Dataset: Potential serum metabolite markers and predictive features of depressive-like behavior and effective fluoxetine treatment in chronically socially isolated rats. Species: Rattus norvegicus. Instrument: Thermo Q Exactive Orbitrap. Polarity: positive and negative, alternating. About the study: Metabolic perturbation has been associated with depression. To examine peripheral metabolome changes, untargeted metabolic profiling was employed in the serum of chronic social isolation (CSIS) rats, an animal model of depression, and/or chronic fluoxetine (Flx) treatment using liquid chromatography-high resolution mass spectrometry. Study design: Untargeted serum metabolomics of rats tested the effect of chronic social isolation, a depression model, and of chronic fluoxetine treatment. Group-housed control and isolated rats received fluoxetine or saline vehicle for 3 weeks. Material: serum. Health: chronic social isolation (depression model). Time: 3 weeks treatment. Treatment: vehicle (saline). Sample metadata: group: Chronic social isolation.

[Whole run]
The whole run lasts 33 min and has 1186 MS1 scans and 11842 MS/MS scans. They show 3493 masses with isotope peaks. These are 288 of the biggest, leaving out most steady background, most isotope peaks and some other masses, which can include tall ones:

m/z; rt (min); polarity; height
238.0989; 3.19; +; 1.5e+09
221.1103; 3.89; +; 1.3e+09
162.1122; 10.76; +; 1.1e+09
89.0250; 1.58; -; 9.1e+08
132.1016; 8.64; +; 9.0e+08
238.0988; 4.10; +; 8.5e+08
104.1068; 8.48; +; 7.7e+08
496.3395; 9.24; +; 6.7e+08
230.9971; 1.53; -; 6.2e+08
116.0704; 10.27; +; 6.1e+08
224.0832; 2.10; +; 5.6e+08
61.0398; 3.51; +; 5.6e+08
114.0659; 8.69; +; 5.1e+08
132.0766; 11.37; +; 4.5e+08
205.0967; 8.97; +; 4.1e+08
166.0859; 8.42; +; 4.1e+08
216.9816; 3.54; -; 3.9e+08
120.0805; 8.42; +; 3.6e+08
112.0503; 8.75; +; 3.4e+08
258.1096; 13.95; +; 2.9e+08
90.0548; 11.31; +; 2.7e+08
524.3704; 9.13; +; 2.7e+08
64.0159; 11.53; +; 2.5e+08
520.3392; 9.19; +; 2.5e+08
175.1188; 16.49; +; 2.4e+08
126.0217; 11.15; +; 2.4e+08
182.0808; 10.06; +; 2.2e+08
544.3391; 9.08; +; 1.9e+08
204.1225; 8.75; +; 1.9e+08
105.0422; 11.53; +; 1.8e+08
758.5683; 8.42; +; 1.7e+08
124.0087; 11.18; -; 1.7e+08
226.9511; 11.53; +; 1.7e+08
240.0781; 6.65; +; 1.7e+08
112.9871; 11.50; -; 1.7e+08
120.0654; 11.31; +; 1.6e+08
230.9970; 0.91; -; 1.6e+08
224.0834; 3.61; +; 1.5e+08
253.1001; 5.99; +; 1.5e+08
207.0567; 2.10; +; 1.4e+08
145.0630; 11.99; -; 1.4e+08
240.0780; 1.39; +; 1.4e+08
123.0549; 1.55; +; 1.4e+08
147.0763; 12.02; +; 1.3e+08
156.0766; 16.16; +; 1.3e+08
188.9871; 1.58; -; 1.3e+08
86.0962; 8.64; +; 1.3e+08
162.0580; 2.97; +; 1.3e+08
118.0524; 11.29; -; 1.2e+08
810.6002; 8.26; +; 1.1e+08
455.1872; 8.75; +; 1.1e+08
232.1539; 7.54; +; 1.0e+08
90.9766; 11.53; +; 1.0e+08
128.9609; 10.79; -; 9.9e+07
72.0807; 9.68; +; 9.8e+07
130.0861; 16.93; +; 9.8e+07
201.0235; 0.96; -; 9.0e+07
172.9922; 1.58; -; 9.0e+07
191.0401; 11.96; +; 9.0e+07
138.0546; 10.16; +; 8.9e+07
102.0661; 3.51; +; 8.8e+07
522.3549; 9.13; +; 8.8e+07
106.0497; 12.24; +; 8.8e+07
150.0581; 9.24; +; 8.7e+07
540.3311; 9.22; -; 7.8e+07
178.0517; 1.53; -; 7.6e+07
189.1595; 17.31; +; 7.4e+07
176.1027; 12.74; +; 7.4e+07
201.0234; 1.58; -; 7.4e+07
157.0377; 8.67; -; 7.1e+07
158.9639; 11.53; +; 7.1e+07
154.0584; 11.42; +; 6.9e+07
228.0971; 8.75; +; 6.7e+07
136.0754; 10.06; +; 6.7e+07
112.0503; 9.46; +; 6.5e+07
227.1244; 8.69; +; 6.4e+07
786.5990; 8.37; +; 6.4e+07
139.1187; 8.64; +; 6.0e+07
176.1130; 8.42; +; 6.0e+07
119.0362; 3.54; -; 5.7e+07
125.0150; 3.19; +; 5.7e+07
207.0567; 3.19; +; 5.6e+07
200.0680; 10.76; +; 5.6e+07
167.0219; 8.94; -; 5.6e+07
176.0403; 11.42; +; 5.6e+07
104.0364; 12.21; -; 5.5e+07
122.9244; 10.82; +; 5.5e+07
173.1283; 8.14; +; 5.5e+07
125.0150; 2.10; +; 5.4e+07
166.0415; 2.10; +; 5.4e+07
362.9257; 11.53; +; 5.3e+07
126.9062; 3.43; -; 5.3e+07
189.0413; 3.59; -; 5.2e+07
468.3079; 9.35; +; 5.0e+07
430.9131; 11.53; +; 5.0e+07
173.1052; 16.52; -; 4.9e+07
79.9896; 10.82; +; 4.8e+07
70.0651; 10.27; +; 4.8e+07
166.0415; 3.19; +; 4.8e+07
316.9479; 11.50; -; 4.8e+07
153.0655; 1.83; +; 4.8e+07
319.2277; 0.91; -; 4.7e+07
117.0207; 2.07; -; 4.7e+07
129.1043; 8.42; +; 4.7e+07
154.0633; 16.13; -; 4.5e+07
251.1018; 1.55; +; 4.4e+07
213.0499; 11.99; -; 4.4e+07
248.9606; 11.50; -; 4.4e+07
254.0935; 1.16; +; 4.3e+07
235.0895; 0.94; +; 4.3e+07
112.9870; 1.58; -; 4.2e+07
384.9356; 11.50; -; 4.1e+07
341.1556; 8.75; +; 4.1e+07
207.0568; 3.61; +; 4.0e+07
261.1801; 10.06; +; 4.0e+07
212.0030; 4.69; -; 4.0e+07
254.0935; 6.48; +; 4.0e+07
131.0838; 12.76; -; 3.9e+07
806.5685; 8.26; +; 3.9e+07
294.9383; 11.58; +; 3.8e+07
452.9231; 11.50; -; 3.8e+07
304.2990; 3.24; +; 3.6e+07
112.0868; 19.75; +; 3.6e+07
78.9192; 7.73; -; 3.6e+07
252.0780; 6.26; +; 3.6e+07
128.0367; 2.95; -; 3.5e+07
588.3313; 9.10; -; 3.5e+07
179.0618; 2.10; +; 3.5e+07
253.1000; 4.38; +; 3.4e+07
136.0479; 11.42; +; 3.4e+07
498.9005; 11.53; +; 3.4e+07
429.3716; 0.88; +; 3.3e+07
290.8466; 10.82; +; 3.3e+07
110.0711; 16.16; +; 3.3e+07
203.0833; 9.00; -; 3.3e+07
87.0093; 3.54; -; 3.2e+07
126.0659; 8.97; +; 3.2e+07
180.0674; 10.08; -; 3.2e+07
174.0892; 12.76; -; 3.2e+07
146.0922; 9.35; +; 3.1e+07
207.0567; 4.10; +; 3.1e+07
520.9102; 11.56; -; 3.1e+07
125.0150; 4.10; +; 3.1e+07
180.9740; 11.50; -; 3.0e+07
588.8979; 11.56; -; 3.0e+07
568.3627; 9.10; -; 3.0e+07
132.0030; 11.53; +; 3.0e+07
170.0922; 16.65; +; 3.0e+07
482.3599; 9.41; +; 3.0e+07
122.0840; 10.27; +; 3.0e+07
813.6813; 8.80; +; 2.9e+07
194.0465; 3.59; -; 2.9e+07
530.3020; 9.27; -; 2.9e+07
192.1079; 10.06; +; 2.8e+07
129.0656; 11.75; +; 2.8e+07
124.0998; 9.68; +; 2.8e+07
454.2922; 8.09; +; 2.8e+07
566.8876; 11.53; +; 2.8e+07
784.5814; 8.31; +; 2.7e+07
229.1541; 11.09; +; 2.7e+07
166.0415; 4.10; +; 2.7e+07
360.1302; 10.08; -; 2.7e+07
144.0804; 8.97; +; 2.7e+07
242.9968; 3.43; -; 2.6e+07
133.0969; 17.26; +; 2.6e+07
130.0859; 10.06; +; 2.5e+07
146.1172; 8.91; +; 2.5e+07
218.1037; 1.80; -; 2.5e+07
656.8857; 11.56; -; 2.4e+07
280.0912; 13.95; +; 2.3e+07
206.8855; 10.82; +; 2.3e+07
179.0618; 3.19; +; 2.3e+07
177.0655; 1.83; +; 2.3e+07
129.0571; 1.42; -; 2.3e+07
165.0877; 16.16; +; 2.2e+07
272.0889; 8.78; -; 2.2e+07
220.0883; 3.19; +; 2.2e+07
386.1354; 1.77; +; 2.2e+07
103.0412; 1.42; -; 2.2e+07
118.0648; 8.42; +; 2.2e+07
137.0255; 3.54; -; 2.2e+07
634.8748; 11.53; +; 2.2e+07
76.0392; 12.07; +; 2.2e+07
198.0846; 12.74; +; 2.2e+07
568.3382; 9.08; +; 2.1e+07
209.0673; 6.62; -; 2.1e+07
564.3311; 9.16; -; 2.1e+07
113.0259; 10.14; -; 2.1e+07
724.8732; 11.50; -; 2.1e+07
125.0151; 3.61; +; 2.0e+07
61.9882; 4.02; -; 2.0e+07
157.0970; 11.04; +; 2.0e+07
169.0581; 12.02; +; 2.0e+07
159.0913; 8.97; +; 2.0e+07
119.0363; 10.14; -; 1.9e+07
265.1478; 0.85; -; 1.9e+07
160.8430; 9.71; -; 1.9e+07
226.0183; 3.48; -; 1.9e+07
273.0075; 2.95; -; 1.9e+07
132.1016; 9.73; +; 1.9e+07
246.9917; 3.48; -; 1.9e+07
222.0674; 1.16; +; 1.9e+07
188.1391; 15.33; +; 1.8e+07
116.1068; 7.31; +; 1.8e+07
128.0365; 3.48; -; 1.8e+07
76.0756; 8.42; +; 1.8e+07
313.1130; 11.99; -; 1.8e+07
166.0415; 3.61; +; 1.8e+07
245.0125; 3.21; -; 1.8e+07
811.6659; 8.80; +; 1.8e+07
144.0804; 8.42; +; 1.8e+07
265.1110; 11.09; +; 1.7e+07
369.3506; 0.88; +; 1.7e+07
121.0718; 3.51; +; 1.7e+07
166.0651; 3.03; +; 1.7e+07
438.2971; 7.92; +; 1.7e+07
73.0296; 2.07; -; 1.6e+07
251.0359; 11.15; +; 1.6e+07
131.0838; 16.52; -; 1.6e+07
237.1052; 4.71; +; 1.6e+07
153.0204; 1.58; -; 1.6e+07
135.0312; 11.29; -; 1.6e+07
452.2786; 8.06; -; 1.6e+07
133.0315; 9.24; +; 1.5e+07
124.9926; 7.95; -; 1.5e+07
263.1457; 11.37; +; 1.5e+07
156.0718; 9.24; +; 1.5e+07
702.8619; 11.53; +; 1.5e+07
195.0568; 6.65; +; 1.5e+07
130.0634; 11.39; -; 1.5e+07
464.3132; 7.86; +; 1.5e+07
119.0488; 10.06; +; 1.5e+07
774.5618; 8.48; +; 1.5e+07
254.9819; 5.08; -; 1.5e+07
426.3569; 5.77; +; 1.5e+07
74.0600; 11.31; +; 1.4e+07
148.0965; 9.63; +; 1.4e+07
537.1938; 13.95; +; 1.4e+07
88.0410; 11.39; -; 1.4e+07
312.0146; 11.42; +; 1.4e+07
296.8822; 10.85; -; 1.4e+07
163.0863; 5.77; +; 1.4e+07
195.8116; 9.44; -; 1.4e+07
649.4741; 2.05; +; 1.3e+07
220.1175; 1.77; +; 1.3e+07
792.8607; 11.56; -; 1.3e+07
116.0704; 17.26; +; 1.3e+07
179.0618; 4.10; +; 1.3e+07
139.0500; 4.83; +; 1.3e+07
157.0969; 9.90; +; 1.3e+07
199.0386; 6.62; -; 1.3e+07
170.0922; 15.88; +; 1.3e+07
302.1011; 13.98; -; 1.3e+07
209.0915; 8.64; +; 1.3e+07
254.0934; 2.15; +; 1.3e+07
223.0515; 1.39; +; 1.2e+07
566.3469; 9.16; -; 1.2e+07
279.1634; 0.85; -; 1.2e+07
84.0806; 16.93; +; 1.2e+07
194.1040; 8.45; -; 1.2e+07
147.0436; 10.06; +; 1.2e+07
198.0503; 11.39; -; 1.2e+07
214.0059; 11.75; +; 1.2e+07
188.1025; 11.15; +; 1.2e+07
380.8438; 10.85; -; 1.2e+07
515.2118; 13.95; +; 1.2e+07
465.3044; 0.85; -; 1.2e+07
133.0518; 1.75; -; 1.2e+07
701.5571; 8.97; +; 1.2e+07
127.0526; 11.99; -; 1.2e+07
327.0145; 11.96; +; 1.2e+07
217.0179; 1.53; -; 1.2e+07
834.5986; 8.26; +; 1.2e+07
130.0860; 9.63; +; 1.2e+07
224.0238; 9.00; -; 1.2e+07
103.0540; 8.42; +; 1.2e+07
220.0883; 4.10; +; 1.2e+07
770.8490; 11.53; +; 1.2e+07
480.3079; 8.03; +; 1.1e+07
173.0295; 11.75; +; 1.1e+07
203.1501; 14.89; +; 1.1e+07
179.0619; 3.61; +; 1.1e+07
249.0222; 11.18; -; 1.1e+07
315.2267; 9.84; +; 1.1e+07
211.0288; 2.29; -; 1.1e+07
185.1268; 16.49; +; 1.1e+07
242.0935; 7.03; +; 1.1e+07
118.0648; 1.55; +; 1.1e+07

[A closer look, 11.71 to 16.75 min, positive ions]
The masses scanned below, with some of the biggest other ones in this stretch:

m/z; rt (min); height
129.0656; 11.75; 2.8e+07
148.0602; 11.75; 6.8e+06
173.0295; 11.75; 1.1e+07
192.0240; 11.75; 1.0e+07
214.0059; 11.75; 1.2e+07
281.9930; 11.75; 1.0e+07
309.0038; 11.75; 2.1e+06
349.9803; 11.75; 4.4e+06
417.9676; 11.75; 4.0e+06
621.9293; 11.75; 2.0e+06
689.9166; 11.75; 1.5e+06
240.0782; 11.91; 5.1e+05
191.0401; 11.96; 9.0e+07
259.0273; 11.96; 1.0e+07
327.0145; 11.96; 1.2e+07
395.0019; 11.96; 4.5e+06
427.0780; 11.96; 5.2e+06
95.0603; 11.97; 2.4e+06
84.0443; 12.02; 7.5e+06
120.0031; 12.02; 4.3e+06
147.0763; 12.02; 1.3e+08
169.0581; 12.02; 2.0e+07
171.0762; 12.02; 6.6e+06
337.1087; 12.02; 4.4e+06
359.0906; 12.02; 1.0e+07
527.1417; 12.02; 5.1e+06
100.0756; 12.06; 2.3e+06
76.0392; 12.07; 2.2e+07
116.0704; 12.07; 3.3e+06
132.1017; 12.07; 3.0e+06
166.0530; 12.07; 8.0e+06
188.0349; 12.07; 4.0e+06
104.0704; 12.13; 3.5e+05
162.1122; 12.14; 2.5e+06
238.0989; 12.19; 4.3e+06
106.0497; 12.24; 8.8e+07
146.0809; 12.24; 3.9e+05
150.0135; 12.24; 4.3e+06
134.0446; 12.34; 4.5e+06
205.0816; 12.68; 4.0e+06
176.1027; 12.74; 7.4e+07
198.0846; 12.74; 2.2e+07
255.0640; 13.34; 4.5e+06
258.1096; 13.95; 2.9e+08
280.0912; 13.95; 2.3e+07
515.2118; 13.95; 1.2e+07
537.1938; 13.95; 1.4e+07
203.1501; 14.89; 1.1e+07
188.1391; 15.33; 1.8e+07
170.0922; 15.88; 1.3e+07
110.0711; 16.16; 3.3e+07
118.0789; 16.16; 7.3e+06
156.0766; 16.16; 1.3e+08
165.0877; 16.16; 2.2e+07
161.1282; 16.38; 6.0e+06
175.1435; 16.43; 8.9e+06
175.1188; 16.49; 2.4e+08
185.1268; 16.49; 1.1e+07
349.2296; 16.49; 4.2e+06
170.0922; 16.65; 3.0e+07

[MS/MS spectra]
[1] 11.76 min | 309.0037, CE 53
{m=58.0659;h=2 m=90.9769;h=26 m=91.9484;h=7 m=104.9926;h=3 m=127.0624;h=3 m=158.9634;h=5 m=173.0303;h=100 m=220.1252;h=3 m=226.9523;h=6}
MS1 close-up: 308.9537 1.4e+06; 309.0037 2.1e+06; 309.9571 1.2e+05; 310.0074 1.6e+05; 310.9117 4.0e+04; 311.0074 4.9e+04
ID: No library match. Ranked ion formulas (unconfirmed): C6H14O10PS+, score 0.10.

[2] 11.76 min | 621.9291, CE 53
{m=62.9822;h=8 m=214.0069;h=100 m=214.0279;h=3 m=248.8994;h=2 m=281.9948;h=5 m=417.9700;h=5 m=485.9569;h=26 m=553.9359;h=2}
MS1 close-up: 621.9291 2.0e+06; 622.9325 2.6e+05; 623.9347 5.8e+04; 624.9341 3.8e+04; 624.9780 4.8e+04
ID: Probably not a sample metabolite as such: salt cluster ion, C11H13NO16Na9+. (p = 0.83)

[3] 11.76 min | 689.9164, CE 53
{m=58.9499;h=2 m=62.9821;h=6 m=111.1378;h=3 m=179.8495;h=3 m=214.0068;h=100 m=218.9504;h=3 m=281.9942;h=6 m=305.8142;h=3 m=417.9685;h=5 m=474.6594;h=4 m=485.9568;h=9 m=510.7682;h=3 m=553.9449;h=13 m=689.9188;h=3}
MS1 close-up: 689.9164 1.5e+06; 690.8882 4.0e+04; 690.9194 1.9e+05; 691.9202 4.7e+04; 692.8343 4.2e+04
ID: Probably not a sample metabolite as such: salt cluster ion, C12H14NO18Na10+. (p = 0.86)

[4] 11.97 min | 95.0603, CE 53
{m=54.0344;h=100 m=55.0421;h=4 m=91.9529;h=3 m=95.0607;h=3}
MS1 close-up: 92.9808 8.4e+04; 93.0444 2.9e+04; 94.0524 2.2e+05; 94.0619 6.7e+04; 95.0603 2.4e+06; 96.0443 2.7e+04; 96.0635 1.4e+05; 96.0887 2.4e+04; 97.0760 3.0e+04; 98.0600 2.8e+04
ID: Composition C5H7N2+; not identified further. (p = 1.00).
Assigned peaks:
  95.0607 = C5H7N2+ precursor
  54.0344 = C3H4N+

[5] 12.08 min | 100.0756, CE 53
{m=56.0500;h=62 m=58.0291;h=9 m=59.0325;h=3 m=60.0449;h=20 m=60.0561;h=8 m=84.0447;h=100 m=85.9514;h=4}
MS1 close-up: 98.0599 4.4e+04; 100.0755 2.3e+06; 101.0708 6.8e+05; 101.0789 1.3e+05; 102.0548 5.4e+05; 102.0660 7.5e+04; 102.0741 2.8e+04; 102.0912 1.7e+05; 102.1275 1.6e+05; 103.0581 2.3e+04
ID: Composition C5H10NO+; not identified further. (p = 0.99).
Assigned peaks:
  84.0447 = C4H6NO+
  60.0449 = C2H6NO+
  58.0291 = C2H4NO+
  56.0500 = C3H6N+

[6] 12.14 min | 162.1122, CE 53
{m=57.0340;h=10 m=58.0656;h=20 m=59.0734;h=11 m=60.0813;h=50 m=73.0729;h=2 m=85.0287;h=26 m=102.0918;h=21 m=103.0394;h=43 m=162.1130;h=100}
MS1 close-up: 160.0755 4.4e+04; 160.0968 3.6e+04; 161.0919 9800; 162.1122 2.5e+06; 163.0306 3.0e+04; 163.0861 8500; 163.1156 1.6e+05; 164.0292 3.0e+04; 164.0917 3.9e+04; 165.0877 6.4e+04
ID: Composition C7H16NO3+; not identified further. (p = 1.00). Class: Organonitrogen compounds.
Assigned peaks:
  162.1130 = C7H16NO3+ precursor
  103.0394 = C4H7O3+
  102.0918 = C5H12NO+
  85.0287 = C4H5O2+
  60.0813 = C3H10N+
  58.0656 = C3H8N+
  57.0340 = C3H5O+

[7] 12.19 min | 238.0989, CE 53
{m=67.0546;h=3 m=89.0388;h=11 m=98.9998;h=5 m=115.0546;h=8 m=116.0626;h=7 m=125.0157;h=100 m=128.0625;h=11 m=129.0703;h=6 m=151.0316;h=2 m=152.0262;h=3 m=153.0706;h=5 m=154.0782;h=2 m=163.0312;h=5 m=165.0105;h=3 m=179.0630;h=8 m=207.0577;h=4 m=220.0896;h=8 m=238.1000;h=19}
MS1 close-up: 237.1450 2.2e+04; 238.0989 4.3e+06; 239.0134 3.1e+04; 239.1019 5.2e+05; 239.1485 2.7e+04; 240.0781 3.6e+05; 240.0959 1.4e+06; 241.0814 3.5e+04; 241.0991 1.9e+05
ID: [M+H]+ of Ketamine (C13H16ClNO); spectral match. CNC1(c2ccccc2Cl)CCCCC1=O. (Benzenoids / Benzene and substituted derivatives).
Assigned peaks:
  238.1000 = C13H17ClNO+ precursor
  165.0105 = C9H6ClO+
  163.0312 = C10H8Cl+
  152.0262 = C8H7ClN+
  151.0316 = C9H8Cl+
  129.0703 = C10H9+
  128.0625 = C10H8+•
  125.0157 = C7H6Cl+ chlorobenzyl
  115.0546 = C9H7+
  98.9998 = C5H4Cl+
  89.0388 = C7H5+
  67.0546 = C5H7+

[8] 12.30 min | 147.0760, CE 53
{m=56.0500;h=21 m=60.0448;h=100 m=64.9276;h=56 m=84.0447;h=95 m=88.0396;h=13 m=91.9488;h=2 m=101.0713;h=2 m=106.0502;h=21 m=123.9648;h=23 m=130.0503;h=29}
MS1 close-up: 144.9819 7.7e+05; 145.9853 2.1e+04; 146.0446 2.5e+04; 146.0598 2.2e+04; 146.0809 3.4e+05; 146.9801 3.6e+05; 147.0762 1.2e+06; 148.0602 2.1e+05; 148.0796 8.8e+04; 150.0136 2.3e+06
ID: Composition C5H11N2O3+; not identified further. (p = 1.00). Class: Carboxylic acids and derivatives.
Assigned peaks:
  130.0503 = C5H8NO3+
  106.0502 = C3H8NO3+
  88.0396 = C3H6NO2+
  84.0447 = C4H6NO+
  60.0448 = C2H6NO+
  56.0500 = C3H6N+

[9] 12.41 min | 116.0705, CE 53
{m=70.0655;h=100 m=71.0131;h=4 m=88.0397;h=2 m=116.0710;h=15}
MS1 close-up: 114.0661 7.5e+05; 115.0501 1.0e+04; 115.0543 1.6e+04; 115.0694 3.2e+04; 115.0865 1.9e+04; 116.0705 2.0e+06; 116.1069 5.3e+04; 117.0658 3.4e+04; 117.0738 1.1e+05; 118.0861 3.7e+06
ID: C5H10NO2+; most likely C5H9NO2 as [M+H]+. No structure assigned. (p = 0.77). Class: Carboxylic acids and derivatives.
Assigned peaks:
  116.0710 = C5H10NO2+ precursor
  70.0655 = C4H8N+
Chance of each structure for C5H9NO2 [M+H]+:
  Proline, O=C(O)C1CCCN1: 0.34
  something else: 0.66

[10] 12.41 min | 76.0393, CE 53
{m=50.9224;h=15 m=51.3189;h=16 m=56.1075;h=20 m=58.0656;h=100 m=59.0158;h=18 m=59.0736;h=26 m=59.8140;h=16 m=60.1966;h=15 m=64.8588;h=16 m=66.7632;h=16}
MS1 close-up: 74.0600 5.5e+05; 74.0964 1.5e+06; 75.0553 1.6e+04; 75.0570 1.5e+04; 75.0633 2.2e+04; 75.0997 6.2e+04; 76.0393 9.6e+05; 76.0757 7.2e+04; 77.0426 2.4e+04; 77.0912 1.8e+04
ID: Composition C2H6NO2+; not identified further. Some main peaks are unassigned, so the spectrum may be mixed.

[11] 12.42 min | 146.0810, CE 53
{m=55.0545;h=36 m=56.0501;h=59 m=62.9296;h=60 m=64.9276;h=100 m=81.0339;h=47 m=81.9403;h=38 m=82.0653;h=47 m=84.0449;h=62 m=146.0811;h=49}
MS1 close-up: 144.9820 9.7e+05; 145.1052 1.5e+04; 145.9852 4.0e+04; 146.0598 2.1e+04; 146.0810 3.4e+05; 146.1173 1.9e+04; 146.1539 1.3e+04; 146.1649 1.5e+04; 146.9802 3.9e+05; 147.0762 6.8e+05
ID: Best ion formula, uncertain: C6H12NO3+. (p = 0.85).
Assigned peaks:
  146.0811 = C6H12NO3+ precursor
  84.0449 = C4H6NO+
  82.0653 = C5H8N+
  81.0339 = C5H5O+
  56.0501 = C3H6N+
  55.0545 = C4H7+
Chance of each structure for C6H11NO3 [M+H]+:
  3,4-dihydroxypiperidine-3-carbaldehyde, O=CC1(O)CNCCC1O: 0.11
  2-amino-3-(hydroxymethyl)cyclobutane-1-carboxylic acid, NC1C(CO)CC1C(=O)O: 0.06
  1-amino-3-hydroxy-2-methylcyclobutane-1-carboxylic acid, CC1C(O)CC1(N)C(=O)O: 0.05
  something else: 0.78

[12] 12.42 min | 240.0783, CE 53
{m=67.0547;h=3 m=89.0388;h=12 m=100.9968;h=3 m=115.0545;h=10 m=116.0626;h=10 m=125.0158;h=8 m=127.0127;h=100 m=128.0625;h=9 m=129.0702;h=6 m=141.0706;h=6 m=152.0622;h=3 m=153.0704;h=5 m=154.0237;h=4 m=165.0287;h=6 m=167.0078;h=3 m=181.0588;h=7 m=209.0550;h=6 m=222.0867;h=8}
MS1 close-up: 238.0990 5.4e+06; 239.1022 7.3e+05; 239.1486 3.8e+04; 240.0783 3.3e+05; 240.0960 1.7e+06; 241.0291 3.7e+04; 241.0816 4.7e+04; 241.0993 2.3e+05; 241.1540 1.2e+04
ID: Composition C12H15ClNO2+; not identified further. A better scan would help confirm this. Some main peaks are unassigned, so the spectrum may be mixed. The spectrum may be mixed.

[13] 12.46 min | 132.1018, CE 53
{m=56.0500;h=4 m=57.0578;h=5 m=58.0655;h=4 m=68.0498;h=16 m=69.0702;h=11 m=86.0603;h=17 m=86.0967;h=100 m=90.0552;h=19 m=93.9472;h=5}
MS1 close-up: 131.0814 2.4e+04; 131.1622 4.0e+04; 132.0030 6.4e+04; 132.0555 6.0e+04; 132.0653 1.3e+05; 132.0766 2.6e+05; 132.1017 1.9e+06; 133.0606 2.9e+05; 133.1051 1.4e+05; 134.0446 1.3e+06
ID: [M+H]+ of C6H13NO2; a weak lead is Leucine, CC(C)CC(N)C(=O)O or something close to it. (p = 0.54). Class: Carboxylic acids and derivatives.
Assigned peaks:
  90.0552 = C3H8NO2+
  86.0967 = C5H12N+
  86.0603 = C4H8NO+
  69.0702 = C5H9+
  68.0498 = C4H6N+
  58.0655 = C3H8N+

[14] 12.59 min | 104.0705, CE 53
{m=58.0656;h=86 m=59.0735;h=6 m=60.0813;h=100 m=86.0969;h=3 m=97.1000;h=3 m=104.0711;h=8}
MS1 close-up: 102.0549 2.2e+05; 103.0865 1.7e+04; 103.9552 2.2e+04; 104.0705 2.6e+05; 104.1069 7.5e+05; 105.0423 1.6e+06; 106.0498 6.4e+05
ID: C4H10NO2+; most likely C4H9NO2 as [M+H]+. No structure assigned. (p = 0.74) The spectrum may be mixed.
Assigned peaks:
  104.0711 = C4H10NO2+ precursor
  60.0813 = C3H10N+
  58.0656 = C3H8N+

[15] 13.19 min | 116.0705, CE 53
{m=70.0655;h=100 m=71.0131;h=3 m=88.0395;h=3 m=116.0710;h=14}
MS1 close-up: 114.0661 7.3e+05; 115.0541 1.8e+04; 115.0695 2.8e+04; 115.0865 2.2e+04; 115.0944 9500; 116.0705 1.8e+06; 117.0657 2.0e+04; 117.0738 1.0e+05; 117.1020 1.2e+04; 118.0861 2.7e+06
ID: C5H10NO2+; most likely C5H9NO2 as [M+H]+. No structure assigned. (p = 0.77). Class: Carboxylic acids and derivatives.
Assigned peaks:
  116.0710 = C5H10NO2+ precursor
  70.0655 = C4H8N+
Chance of each structure for C5H9NO2 [M+H]+:
  Proline, O=C(O)C1CCCN1: 0.34
  Allylglycine, C=CCC(N)C(=O)O: 0.03
  something else: 0.63

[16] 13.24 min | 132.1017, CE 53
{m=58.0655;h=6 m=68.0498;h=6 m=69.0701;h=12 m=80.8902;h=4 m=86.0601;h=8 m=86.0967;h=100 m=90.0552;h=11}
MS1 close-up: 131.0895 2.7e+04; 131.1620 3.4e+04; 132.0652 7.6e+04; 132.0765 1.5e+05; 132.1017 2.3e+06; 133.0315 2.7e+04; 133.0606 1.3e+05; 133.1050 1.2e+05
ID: [M+H]+ of C6H13NO2; a weak lead is Leucine, CC(C)CC(N)C(=O)O or something close to it. (p = 0.54). Class: Carboxylic acids and derivatives.
Assigned peaks:
  90.0552 = C3H8NO2+
  86.0967 = C5H12N+
  86.0601 = C4H8NO+
  69.0701 = C5H9+
  68.0498 = C4H6N+
  58.0655 = C3H8N+

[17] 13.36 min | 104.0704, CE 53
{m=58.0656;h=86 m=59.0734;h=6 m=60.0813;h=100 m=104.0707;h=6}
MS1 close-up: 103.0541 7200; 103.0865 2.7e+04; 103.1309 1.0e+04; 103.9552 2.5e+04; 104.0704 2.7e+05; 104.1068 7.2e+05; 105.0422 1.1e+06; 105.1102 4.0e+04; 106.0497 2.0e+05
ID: C4H10NO2+; most likely C4H9NO2 as [M+H]+. No structure assigned. (p = 0.74) The spectrum may be mixed.
Assigned peaks:
  104.0707 = C4H10NO2+ precursor
  60.0813 = C3H10N+
  58.0656 = C3H8N+

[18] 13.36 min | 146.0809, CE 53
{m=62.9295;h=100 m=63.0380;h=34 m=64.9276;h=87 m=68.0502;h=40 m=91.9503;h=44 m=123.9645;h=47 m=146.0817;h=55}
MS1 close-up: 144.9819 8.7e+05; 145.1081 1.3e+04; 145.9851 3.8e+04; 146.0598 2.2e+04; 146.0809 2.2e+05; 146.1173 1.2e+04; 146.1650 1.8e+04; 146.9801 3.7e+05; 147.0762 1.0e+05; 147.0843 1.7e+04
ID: Composition C6H12NO3+; not identified further. A better scan would help confirm this. Some main peaks are unassigned, so the spectrum may be mixed.

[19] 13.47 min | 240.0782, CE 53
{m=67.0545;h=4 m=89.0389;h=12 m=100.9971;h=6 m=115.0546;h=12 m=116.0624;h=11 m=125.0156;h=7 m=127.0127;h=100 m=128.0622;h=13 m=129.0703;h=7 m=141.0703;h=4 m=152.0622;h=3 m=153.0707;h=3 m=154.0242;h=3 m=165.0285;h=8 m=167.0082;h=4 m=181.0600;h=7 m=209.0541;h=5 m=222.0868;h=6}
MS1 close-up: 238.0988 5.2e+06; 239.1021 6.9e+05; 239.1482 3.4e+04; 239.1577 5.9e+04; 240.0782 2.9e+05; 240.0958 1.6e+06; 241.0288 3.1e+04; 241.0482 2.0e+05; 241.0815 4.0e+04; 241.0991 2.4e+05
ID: Best ion formula, uncertain: C12H15ClNO2+. The call may need more than this one scan. Some main peaks are unassigned, so the spectrum may be mixed. The spectrum may be mixed.

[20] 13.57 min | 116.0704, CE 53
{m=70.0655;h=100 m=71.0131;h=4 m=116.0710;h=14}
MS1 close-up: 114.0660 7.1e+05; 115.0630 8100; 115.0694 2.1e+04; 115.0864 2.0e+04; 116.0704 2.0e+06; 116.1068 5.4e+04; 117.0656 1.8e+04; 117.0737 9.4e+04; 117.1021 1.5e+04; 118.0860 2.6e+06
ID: C5H10NO2+; most likely C5H9NO2 as [M+H]+. No structure assigned. (p = 0.79). Class: Carboxylic acids and derivatives.
Assigned peaks:
  116.0710 = C5H10NO2+ precursor
  70.0655 = C4H8N+
Chance of each structure for C5H9NO2 [M+H]+:
  Proline, O=C(O)C1CCCN1: 0.34
  something else: 0.66

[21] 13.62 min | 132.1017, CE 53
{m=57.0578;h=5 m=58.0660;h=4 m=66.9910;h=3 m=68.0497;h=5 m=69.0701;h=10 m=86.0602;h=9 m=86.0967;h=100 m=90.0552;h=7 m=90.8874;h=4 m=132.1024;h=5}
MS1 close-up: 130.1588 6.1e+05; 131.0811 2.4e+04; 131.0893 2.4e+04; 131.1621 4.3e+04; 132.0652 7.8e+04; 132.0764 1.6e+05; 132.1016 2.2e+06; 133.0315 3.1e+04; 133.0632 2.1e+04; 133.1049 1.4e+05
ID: [M+H]+ of C6H13NO2; a weak lead is Isoleucine, CCC(C)C(N)C(=O)O or something close to it. (p = 0.52). Class: Carboxylic acids and derivatives.
Assigned peaks:
  132.1024 = C6H14NO2+ precursor
  90.0552 = C3H8NO2+
  86.0967 = C5H12N+
  86.0602 = C4H8NO+
  69.0701 = C5H9+
  68.0497 = C4H6N+
Chance of each structure for C6H13NO2 [M+H]+:
  Isoleucine, CCC(C)C(N)C(=O)O: 0.26
  Leucine, CC(C)CC(N)C(=O)O: 0.09
  Norleucine, CCCCC(N)C(=O)O: 0.03
  something else: 0.62

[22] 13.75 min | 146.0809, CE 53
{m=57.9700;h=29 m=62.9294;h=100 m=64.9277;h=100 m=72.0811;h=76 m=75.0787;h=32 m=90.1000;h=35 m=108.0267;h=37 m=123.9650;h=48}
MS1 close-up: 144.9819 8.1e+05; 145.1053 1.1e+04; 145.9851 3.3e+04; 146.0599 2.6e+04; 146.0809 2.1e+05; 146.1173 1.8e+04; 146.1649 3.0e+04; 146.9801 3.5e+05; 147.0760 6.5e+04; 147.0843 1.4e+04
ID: Composition C6H12NO3+; not identified further. A better scan would help confirm this. Some main peaks are unassigned, so the spectrum may be mixed.

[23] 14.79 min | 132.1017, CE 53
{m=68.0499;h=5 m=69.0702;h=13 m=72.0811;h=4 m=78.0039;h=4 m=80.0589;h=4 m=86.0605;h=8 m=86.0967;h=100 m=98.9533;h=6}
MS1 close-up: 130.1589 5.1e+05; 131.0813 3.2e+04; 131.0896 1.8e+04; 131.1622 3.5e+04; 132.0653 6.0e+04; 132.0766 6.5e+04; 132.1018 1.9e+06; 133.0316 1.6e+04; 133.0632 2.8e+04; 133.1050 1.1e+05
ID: [M+H]+ of C6H13NO2; a weak lead is Leucine, CC(C)CC(N)C(=O)O or something close to it. (p = 0.54). Class: Carboxylic acids and derivatives.
Assigned peaks:
  86.0967 = C5H12N+
  86.0605 = C4H8NO+
  72.0811 = C4H10N+
  69.0702 = C5H9+
  68.0499 = C4H6N+
Chance of each structure for C6H13NO2 [M+H]+:
  Leucine, CC(C)CC(N)C(=O)O: 0.27
  Isoleucine, CCC(C)C(N)C(=O)O: 0.09
  something else: 0.64

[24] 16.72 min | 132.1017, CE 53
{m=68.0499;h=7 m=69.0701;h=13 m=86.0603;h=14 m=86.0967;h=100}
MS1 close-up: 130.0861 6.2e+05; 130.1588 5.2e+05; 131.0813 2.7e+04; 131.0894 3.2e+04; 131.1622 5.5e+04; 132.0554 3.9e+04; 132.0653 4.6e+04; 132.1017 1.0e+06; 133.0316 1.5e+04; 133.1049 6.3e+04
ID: C6H14NO2+; most likely C6H13NO2 as [M+H]+. No structure assigned. (p = 0.86). Class: Carboxylic acids and derivatives.
Assigned peaks:
  86.0967 = C5H12N+
  86.0603 = C4H8NO+
  69.0701 = C5H9+
  68.0499 = C4H6N+
Chance of each structure for C6H13NO2 [M+H]+:
  Norleucine, CCCCC(N)C(=O)O: 0.10
  Leucine, CC(C)CC(N)C(=O)O: 0.03
  Isoleucine, CCC(C)C(N)C(=O)O: 0.03
  something else: 0.84

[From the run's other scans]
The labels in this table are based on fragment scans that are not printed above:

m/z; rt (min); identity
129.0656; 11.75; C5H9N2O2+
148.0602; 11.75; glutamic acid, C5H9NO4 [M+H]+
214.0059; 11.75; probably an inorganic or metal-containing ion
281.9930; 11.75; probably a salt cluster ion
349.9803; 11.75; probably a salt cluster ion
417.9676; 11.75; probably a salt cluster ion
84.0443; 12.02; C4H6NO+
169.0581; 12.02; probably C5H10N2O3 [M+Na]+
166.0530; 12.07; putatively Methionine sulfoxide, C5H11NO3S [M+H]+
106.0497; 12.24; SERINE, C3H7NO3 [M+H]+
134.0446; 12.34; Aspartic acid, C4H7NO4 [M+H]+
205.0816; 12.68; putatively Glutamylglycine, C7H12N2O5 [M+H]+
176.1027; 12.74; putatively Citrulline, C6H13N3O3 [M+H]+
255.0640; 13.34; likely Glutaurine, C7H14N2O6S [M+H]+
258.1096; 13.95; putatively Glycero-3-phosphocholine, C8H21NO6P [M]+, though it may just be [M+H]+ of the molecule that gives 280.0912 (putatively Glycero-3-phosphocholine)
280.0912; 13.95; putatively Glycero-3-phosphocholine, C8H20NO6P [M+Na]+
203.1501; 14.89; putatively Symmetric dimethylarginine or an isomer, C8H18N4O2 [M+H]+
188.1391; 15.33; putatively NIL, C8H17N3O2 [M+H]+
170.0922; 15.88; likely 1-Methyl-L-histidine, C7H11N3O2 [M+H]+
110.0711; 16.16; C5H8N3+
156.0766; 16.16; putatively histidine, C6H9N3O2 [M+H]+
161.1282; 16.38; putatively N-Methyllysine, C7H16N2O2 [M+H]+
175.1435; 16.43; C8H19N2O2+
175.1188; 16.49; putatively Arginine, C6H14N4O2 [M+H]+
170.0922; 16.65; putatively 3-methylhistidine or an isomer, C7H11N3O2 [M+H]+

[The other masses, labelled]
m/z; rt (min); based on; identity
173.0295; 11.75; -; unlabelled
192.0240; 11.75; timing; probably [M+2Na-H]+ of the molecule that gives 148.0602 (glutamic acid)
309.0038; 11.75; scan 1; unlabelled
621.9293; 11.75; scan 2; probably a salt cluster ion
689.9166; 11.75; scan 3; probably a salt cluster ion
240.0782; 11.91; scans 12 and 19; probably C12H15ClNO2+ (the spectrum may be mixed)
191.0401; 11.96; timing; probably [M+2Na-H]+ of the molecule that gives 169.0581 (C5H10N2O3)
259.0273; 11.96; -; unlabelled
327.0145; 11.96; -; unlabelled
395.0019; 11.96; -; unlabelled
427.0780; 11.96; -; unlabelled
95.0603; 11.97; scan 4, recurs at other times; C5H7N2+ (perhaps background, or a peak's tail)
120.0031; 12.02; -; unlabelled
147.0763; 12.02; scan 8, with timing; probably [M+H]+ of the molecule that gives 169.0581 (C5H10N2O3)
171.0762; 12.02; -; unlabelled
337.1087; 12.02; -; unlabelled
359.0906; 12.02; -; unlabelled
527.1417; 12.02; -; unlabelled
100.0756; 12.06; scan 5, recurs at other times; C5H10NO+ (perhaps background, or a peak's tail)
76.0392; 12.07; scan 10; probably C2H6NO2+ (the spectrum may be mixed)
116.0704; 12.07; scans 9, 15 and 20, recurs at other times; probably C5H9NO2 [M+H]+ (perhaps background, or a peak's tail)
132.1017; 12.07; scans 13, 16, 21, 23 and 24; tentatively Leucine or an isomer, C6H13NO2 [M+H]+
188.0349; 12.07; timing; probably [M+Na]+ of the molecule that gives 166.0530 (putatively Methionine sulfoxide)
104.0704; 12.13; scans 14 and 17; probably C4H9NO2 [M+H]+ (the spectrum may be mixed)
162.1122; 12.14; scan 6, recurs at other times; C7H16NO3+ (perhaps background, or a peak's tail)
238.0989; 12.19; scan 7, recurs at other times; putatively Ketamine, C13H16ClNO [M+H]+ (perhaps background, or a peak's tail)
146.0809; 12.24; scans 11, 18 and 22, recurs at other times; tentatively C6H12NO3+ (perhaps background, or a peak's tail)
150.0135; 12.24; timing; probably [M+2Na-H]+ of the molecule that gives 106.0497 (SERINE)
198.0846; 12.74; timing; probably [M+Na]+ of the molecule that gives 176.1027 (putatively Citrulline)
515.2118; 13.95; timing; probably [2M+H]+ of the molecule that gives 280.0912 (putatively Glycero-3-phosphocholine)
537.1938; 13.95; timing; probably [2M+Na]+ of the molecule that gives 280.0912 (putatively Glycero-3-phosphocholine)
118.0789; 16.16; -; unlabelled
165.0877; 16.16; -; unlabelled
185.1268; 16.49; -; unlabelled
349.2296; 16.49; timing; probably [2M+H]+ of the molecule that gives 175.1188 (putatively Arginine)

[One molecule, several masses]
- At 11.75 min, 2 masses probably come from one molecule, glutamic acid (C5H9NO4): 148.0602 [M+H]+ and 192.0240 [M+2Na-H]+.
- At 12.02 min, 3 masses probably come from one molecule, C5H10N2O3: 169.0581 [M+Na]+, 147.0763 [M+H]+ and 191.0401 [M+2Na-H]+.
- At 12.07 min, 2 masses probably come from one molecule, putatively Methionine sulfoxide (C5H11NO3S): 166.0530 [M+H]+ and 188.0349 [M+Na]+.
- At 12.24 min, 2 masses probably come from one molecule, SERINE (C3H7NO3): 106.0497 [M+H]+ and 150.0135 [M+2Na-H]+.
- At 12.74 min, 2 masses probably come from one molecule, putatively Citrulline (C6H13N3O3): 176.1027 [M+H]+ and 198.0846 [M+Na]+.
- At 13.95 min, 3 masses probably come from one molecule, putatively Glycero-3-phosphocholine (C8H20NO6P): 280.0912 [M+Na]+, 515.2118 [2M+H]+ and 537.1938 [2M+Na]+.
- At 16.49 min, 2 masses probably come from one molecule, putatively Arginine (C6H14N4O2): 175.1188 [M+H]+ and 349.2296 [2M+H]+.